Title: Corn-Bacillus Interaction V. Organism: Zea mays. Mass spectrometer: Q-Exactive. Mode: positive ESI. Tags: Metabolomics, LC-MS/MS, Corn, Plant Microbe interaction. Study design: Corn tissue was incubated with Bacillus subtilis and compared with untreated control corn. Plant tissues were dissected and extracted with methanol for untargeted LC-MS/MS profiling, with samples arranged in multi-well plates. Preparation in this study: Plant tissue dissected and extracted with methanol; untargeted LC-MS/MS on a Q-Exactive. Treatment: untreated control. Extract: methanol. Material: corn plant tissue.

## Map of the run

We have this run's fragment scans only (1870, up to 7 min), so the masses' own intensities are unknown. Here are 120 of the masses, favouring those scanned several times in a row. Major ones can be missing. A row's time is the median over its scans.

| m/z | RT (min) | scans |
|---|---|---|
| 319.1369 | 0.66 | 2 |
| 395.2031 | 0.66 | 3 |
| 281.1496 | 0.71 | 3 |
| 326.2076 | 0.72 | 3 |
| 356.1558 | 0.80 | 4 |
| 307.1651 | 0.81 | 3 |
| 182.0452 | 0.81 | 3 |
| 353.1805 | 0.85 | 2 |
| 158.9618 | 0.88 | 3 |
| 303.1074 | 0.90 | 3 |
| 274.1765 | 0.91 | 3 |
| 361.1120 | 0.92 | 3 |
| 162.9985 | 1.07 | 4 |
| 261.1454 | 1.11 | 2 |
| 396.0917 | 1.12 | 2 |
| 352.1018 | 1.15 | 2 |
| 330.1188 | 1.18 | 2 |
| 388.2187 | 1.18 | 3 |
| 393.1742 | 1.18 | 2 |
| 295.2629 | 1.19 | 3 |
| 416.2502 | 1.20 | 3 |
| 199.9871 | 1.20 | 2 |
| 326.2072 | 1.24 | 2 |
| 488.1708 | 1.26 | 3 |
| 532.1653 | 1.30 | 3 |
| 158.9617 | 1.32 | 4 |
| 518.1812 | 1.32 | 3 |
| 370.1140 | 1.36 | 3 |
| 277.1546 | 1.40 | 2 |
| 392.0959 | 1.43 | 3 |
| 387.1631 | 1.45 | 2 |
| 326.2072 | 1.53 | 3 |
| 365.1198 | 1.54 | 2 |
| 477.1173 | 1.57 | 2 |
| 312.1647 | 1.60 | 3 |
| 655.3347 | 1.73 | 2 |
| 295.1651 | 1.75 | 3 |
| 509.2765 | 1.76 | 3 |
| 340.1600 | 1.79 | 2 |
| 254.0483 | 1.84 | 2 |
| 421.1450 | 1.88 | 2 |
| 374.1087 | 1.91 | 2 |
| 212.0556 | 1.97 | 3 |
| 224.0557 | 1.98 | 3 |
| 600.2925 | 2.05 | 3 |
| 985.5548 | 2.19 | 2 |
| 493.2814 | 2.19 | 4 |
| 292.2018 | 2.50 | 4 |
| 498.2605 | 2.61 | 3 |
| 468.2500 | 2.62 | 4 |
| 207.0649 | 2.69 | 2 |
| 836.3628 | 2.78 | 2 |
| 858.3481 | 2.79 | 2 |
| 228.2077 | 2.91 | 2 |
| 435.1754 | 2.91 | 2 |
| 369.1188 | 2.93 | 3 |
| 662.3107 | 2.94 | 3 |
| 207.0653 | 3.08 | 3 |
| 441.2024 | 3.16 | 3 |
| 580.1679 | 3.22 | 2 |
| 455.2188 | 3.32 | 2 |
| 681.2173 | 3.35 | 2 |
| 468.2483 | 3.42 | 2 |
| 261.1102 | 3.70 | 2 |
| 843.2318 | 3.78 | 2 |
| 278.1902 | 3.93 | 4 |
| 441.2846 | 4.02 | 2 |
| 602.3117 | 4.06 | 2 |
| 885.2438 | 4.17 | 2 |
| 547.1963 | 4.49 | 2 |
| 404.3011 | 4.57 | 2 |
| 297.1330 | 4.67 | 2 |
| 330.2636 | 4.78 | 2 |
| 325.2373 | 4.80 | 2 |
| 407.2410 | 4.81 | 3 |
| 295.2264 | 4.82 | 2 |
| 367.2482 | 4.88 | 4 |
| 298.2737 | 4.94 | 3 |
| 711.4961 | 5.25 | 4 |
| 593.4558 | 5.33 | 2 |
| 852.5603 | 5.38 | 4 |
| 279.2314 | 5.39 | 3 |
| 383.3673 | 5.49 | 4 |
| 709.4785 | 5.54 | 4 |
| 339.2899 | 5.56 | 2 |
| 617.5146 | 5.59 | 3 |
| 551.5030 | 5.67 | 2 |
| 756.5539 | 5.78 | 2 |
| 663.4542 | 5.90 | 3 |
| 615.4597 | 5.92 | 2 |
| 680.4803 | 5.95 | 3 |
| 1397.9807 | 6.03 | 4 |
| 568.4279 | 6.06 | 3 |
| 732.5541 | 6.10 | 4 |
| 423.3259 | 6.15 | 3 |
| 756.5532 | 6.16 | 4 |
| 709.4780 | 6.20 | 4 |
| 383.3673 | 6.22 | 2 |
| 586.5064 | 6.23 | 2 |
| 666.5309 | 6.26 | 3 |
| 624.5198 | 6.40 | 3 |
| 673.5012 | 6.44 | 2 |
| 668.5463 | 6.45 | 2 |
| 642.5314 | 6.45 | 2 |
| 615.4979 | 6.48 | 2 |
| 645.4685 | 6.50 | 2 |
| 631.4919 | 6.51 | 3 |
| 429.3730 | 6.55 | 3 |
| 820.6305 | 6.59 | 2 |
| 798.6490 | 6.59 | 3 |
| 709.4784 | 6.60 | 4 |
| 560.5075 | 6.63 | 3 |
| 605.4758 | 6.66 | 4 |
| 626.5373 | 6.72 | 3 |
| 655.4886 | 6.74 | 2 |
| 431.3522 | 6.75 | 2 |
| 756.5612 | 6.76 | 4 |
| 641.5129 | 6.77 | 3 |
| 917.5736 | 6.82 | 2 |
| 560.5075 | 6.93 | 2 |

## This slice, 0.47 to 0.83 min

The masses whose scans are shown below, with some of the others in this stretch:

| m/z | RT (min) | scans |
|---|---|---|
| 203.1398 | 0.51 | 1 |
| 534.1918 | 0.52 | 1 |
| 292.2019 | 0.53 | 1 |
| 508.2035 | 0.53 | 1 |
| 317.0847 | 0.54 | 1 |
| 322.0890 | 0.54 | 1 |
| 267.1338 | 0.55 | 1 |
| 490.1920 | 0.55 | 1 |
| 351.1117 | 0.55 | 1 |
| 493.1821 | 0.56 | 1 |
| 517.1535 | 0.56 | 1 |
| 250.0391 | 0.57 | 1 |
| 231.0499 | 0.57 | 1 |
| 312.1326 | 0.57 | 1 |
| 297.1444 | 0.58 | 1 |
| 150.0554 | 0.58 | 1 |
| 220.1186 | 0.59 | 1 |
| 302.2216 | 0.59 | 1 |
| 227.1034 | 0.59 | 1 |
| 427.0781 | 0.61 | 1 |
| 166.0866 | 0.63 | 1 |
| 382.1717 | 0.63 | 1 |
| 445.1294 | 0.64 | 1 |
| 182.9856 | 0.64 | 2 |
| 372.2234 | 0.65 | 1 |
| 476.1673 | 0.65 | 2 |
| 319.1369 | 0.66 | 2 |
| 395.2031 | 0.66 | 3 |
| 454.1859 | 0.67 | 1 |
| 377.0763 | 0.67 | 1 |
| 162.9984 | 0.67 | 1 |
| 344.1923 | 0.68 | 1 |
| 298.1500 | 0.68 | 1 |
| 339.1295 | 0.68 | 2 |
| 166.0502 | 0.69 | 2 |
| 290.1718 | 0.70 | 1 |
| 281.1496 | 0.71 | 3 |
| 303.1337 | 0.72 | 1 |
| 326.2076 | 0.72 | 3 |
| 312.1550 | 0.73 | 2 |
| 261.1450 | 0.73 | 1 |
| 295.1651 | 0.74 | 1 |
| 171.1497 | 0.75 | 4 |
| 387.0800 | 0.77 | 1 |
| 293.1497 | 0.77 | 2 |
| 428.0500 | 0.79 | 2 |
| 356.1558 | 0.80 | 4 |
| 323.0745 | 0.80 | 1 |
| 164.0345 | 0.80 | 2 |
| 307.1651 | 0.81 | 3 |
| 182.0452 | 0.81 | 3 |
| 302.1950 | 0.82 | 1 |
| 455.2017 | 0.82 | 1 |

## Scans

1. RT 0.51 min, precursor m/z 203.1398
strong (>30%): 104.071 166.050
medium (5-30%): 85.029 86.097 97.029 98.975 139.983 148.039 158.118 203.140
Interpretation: Tentative composition C9H19N2O3+.
Annotated peaks:
  85.029 C4H5O2+
  86.097 C5H12N+
  97.029 C5H5O2+
  104.071 C4H10NO2+ (loss of C5H9NO)
  158.118 C8H16NO2+ (loss of CH3NO)
  203.140 C9H19N2O3+ precursor

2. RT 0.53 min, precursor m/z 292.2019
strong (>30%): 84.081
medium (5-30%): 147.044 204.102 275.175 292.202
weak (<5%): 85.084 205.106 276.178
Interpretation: C16H26N3O2+; most likely C16H25N3O2 as [M+H]+. No structure assigned.
Annotated peaks:
  84.081 C5H10N+
  147.044 C9H7O2+
  204.102 C12H14NO2+ (loss of C4H12N2)
  275.175 C16H23N2O2+ (loss of NH3)
  292.202 C16H26N3O2+ precursor

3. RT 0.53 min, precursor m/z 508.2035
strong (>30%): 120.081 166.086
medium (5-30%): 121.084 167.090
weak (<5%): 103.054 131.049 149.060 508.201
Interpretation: Tentative composition C21H34NO13+. Another ion of the same compound would help confirm this.
Annotated peaks:
  120.081 C8H10N+
  166.086 C9H12NO2+
  508.201 C21H34NO13+ precursor

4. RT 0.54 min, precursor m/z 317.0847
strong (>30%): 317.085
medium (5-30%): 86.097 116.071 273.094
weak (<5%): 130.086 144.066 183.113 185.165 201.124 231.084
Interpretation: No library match. No confident formula. Neutral losses: CO2 to 273.094, C3H2O3 to 231.084. Low-mass fragments fit 144.066 C6H10NO3+, 116.071 C5H10NO2+, 86.097 C5H12N+.

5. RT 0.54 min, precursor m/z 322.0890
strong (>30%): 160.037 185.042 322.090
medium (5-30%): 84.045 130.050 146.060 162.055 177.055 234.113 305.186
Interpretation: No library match. No confident formula. Neutral losses: C6H10O5 to 160.037. Low-mass fragments fit 130.050 C5H8NO3+, 84.045 C4H6NO+.

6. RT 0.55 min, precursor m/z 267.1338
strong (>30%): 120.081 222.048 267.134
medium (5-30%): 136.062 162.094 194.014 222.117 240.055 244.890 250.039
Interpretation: Tentative composition C13H19N2O4+. This scan alone may not settle the call.

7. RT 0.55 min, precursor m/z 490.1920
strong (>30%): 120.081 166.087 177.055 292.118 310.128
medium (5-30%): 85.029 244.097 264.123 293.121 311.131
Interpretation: C21H32NO12+; most likely C21H31NO12 as [M+H]+. No structure assigned.
Annotated peaks:
  85.029 C4H5O2+
  120.081 C8H10N+
  166.087 C9H12NO2+
  177.055 C10H9O3+
  244.097 C14H14NO3+
  264.123 C14H18NO4+
  292.118 C15H18NO5+
  310.128 C15H20NO6+
Possible structures for C21H31NO12 [M+H]+ (probability):
  0.15 O=C(O)C(Cc1ccccc1)NCC1(O)OCC(O)C(OC2OC(CO)C(O)C(O)C2O)C1O
  0.85 not listed

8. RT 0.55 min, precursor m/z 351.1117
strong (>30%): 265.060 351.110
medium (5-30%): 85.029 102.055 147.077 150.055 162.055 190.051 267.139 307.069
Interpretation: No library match. No confident formula. Low-mass fragments fit 102.055 C4H8NO2+, 85.029 C4H5O2+.

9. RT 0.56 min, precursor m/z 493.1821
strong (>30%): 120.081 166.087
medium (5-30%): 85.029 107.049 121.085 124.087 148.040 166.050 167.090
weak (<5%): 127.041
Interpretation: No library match. No confident formula. Low-mass fragments fit 120.081 C8H10N+, 85.029 C4H5O2+.

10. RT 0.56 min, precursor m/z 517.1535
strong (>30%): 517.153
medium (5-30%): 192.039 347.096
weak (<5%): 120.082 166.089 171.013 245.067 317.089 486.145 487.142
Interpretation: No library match. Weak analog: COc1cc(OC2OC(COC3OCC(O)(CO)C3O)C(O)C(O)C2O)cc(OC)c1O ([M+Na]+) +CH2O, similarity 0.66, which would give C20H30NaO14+. No confident formula. Neutral losses: CH2O to 487.142.

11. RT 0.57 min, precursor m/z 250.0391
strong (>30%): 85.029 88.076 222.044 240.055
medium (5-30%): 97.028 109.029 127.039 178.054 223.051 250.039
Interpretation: Likely calcium adduct ion: CaC10H12NO4+. This scan alone may not settle the call.

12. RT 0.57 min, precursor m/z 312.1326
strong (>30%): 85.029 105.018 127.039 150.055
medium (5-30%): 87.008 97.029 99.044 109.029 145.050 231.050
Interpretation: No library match. No confident formula. Low-mass fragments fit 105.018 C3H5O4+, 87.008 C3H3O3+, 85.029 C4H5O2+.

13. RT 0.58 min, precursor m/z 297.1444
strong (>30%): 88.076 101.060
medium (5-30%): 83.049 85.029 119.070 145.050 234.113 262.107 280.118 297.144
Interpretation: Tentative composition C14H21N2O5+. This spectrum alone may not be enough to confirm it.
Annotated peaks:
  83.049 C5H7O+
  85.029 C4H5O2+
  88.076 C4H10NO+
  101.060 C5H9O2+
  119.070 C5H11O3+
  145.050 C6H9O4+
  234.113 C13H16NO3+ (loss of CH5NO2)
  262.107 C14H16NO4+ (loss of H2O + NH3)
  280.118 C14H18NO5+ (loss of NH3)
  297.144 C14H21N2O5+ precursor

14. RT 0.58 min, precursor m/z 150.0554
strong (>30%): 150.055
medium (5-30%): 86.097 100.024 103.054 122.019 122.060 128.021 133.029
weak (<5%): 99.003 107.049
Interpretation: C8H8NO2+; most likely C8H7NO2 as [M+H]+. No structure assigned.

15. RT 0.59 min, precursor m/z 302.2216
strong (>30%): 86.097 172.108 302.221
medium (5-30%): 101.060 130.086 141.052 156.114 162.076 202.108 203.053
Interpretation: C13H28N5O3+; most likely C13H27N5O3 as [M+H]+. No structure assigned. Class: Carboxylic acids and derivatives.
Annotated peaks:
  86.097 C5H12N+
  101.060 C5H9O2+
  130.086 C6H12NO2+
  141.052 C5H7N3O2+•
  156.114 C7H14N3O+
  172.108 C7H14N3O2+
  302.221 C13H28N5O3+ precursor

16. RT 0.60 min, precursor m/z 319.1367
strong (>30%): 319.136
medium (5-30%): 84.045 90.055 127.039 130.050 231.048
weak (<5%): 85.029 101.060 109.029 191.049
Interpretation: Tentative composition C12H24NaO8+. This scan alone may not settle the call.

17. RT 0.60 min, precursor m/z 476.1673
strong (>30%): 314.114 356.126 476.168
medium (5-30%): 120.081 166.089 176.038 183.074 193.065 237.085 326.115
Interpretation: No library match. No confident formula. Neutral losses: C6H10O5 to 314.114. Low-mass fragments fit 120.081 C8H10N+.

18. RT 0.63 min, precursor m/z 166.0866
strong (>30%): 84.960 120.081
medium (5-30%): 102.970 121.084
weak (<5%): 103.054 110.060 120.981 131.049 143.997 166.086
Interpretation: Likely Phenylalanine, NC(Cc1ccccc1)C(=O)O (C9H11NO2, [M+H]+).
Annotated peaks:
  120.081 C8H10N+ phenylalanine immonium
  166.086 C9H12NO2+ precursor
Possible structures for C9H11NO2 [M+H]+ (probability):
  0.83 Phenylalanine, NC(Cc1ccccc1)C(=O)O
  0.17 not listed

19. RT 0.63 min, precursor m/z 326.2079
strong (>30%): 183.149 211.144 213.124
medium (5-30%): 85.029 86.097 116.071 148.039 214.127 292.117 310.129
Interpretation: C16H28N3O4+; most likely C16H27N3O4 as [M+H]+. No structure assigned. Class: Polypeptides.
Annotated peaks:
  85.029 C4H5O2+
  86.097 C5H12N+
  116.071 C5H10NO2+
  148.039 C8H6NO2+
  183.149 C10H19N2O+
  211.144 C11H19N2O2+
  213.124 C10H17N2O3+
Possible structures for C16H27N3O4 [M+H]+ (probability):
  0.24 Ile-Pro-Pro, CCC(C)C(N)C(=O)N1CCCC1C(=O)N1CCCC1C(=O)O
  0.21 Leu-Pro-Pro, CC(C)CC(N)C(=O)N1CCCC1C(=O)N1CCCC1C(=O)O
  0.55 not listed

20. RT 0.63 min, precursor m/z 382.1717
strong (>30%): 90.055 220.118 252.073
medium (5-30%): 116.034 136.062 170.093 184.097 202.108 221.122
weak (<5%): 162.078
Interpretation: [M+H]+ of C15H27NO10; a weak lead is CC(C)(COC1OC(CO)C(O)C(O)C1O)C(O)C(=O)NCCC(=O)O or something close to it.
Annotated peaks:
  90.055 C3H8NO2+
  116.034 C4H6NO3+
  184.097 C9H14NO3+
  202.108 C9H16NO4+
  220.118 C9H18NO5+
  252.073 C8H14NO8+

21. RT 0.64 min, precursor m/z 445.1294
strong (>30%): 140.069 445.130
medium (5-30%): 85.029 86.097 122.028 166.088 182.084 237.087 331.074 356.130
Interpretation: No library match. No confident formula. Low-mass fragments fit 86.097 C5H12N+, 85.029 C4H5O2+.

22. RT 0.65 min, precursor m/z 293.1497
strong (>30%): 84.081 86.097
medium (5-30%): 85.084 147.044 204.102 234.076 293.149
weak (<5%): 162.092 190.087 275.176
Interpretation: C15H21N2O4+; most likely C15H20N2O4 as [M+H]+. No structure assigned. Class: Carboxylic acids and derivatives.
Annotated peaks:
  84.081 C5H10N+
  86.097 C5H12N+
  147.044 C9H7O2+
  204.102 C12H14NO2+ (loss of C3H7NO2)
  234.076 C12H12NO4+ (loss of C3H9N)
  293.149 C15H21N2O4+ precursor

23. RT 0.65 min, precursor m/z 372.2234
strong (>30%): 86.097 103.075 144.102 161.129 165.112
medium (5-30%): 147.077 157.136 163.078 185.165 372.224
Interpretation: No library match. No confident formula. Low-mass fragments fit 86.097 C5H12N+.

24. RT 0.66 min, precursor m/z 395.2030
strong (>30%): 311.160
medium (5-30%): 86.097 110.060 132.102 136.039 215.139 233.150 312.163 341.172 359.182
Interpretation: C16H31N2O9+; most likely C16H30N2O9 as [M+H]+. No structure assigned. Class: Carboxylic acids and derivatives.
Annotated peaks:
  86.097 C5H12N+
  110.060 C6H8NO+
  132.102 C6H14NO2+
  136.039 C7H6NO2+
  215.139 C10H19N2O3+
  233.150 C10H21N2O4+
  311.160 C15H23N2O5+
  341.172 C16H25N2O6+ (loss of 3 H2O)
  359.182 C16H27N2O7+ (loss of 2 H2O)

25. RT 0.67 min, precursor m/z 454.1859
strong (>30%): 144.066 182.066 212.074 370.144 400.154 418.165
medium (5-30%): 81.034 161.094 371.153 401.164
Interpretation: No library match. No confident formula. Neutral losses: 2 H2O to 418.165, 3 H2O to 400.154. Low-mass fragments fit 144.066 C6H10NO3+, 81.034 C5H5O+.

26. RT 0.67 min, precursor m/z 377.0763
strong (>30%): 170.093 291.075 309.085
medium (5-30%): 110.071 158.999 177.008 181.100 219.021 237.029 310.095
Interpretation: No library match. Ranked ion formulas (unconfirmed): C12H17N4O8S+ 0.13. Neutral losses: C3H2O3 to 291.075.

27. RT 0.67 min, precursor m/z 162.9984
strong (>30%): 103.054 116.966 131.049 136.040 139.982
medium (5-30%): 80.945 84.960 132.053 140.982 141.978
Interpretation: Likely inorganic or metal-containing ion. This scan alone may not settle the call.

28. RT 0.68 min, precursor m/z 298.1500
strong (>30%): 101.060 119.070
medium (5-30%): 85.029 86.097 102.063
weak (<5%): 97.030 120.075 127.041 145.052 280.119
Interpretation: Ion formula C11H24NO8+; adduct and structure open.
Annotated peaks:
  85.029 C4H5O2+
  101.060 C5H9O2+
  119.070 C5H11O3+

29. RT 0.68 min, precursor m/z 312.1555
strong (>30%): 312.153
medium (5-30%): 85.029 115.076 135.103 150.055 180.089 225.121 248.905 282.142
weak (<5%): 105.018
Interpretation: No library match. No confident formula. Low-mass fragments fit 105.018 C3H5O4+, 85.029 C4H5O2+.

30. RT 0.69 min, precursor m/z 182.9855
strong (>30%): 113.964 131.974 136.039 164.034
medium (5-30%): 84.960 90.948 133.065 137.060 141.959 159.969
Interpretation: Likely inorganic or metal-containing ion.

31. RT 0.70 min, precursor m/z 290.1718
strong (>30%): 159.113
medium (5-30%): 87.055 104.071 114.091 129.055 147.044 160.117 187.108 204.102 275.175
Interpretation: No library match. Ranked ion formulas (unconfirmed): C12H24N3O5+ 0.26. Low-mass fragments fit 104.071 C4H10NO2+, 87.055 C3H7N2O+.

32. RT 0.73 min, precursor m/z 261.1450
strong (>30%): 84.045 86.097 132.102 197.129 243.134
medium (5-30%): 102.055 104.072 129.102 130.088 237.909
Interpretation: C11H21N2O5+; most likely C11H20N2O5 as [M+H]+. No structure assigned. Class: Carboxylic acids and derivatives.
Annotated peaks:
  84.045 C4H6NO+
  86.097 C5H12N+
  102.055 C4H8NO2+
  104.072 C4H10NO2+
  129.102 C6H13N2O+
  132.102 C6H14NO2+
  197.129 C10H17N2O2+ (loss of CH2O2 + H2O)
  243.134 C11H19N2O4+ (loss of H2O)
Possible structures for C11H20N2O5 [M+H]+ (probability):
  0.50 Glu-Leu, CC(C)CC(NC(=O)C(N)CCC(=O)O)C(=O)O
  0.04 glutamylisoleucine, CCC(C)C(NC(=O)C(N)CCC(=O)O)C(=O)O
  0.46 not listed

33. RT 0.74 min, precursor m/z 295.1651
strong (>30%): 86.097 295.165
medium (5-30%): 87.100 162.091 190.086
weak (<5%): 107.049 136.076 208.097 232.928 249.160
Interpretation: Tentative composition C15H23N2O4+.
Annotated peaks:
  86.097 C5H12N+
  107.049 C7H7O+
  162.091 C10H12NO+
  190.086 C11H12NO2+
  208.097 C11H14NO3+ (loss of C4H9NO)
  249.160 C14H21N2O2+ (loss of CH2O2)
  295.165 C15H23N2O4+ precursor
Possible structures for C15H22N2O4 [M+H]+ (probability):
  0.15 H-Leu-Tyr-OH, CC(C)CC(N)C(=O)NC(Cc1ccc(O)cc1)C(=O)O
  0.05 Ile-Tyr, CCC(C)C(N)C(=O)NC(Cc1ccc(O)cc1)C(=O)O
  0.80 not listed

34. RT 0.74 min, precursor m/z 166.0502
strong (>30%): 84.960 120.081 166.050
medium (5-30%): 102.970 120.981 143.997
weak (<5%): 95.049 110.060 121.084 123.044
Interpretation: Tentative composition C8H8NO3+. This scan alone may not settle the call. Much of the strong signal is not assigned to this ion.

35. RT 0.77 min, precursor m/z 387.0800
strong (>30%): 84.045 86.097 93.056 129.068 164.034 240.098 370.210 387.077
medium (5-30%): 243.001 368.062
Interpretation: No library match. No confident formula. Low-mass fragments fit 93.056 C3H9O3+, 86.097 C5H12N+, 84.045 C4H6NO+.

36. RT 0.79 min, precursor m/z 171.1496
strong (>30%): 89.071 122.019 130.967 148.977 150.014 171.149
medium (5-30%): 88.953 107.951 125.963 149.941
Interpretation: Tentative composition C9H19N2O+. This scan alone may not settle the call. Much of the strong signal is not assigned to this ion.

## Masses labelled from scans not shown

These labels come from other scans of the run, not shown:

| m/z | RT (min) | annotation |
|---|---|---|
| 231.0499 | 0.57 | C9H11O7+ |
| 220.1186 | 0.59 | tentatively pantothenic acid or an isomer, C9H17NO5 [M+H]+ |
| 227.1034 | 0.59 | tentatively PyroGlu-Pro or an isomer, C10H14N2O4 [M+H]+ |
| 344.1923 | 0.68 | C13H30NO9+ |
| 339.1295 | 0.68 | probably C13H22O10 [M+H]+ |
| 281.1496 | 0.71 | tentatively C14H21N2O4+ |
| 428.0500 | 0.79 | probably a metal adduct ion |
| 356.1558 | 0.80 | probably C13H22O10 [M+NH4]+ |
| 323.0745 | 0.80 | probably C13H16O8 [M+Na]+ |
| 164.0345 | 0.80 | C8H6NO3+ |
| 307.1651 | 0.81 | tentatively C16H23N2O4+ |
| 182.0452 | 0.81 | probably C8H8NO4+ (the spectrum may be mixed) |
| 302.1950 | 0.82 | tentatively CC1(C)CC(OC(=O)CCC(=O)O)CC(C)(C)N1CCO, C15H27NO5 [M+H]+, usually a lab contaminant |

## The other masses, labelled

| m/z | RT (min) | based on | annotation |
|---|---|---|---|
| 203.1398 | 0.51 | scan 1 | tentatively C9H19N2O3+ |
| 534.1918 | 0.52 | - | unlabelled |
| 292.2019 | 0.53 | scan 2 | probably C16H25N3O2 [M+H]+ |
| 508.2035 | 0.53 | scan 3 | tentatively C21H34NO13+ |
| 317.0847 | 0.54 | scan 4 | unlabelled |
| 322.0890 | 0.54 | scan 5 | unlabelled |
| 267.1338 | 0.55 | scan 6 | tentatively C13H19N2O4+ |
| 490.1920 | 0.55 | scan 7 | probably C21H31NO12 [M+H]+ |
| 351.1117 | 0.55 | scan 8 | unlabelled |
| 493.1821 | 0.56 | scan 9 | unlabelled |
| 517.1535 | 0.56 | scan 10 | unlabelled |
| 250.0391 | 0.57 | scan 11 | probably a calcium adduct ion |
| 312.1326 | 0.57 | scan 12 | unlabelled |
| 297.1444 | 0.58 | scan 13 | tentatively C14H21N2O5+ |
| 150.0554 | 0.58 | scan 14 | probably C8H7NO2 [M+H]+ |
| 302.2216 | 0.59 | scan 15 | probably C13H27N5O3 [M+H]+ |
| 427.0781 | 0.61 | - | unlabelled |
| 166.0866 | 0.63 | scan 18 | likely Phenylalanine, C9H11NO2 [M+H]+ |
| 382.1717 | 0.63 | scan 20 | tentatively CC(C)(COC1OC(CO)C(O)C(O)C1O)C(O)C(=O)NCCC(=O)O or an isomer, C15H27NO10 [M+H]+ |
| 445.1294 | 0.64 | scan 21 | unlabelled |
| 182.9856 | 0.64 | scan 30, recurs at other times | probably an inorganic or metal-containing ion (perhaps background, or a peak's tail) |
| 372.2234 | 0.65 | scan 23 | unlabelled |
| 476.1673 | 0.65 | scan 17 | unlabelled |
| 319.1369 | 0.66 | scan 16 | tentatively C12H24NaO8+ |
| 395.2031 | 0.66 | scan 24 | probably C16H30N2O9 [M+H]+ |
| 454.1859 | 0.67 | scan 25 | unlabelled |
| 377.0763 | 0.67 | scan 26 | unlabelled |
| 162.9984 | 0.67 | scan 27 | probably an inorganic or metal-containing ion |
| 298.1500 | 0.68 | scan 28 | C11H24NO8+ |
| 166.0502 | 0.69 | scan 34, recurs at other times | tentatively C8H8NO3+ (the spectrum may be mixed) (perhaps background, or a peak's tail) |
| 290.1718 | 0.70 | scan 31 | unlabelled |
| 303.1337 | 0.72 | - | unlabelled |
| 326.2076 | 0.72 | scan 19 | probably C16H27N3O4 [M+H]+ |
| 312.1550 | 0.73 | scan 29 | unlabelled |
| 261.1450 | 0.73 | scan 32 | probably C11H20N2O5 [M+H]+ |
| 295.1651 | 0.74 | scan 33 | tentatively C15H23N2O4+ |
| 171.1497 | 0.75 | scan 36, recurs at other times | tentatively C9H19N2O+ (the spectrum may be mixed) (perhaps background, or a peak's tail) |
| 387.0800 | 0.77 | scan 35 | unlabelled |
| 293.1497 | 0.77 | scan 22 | probably C15H20N2O4 [M+H]+ |
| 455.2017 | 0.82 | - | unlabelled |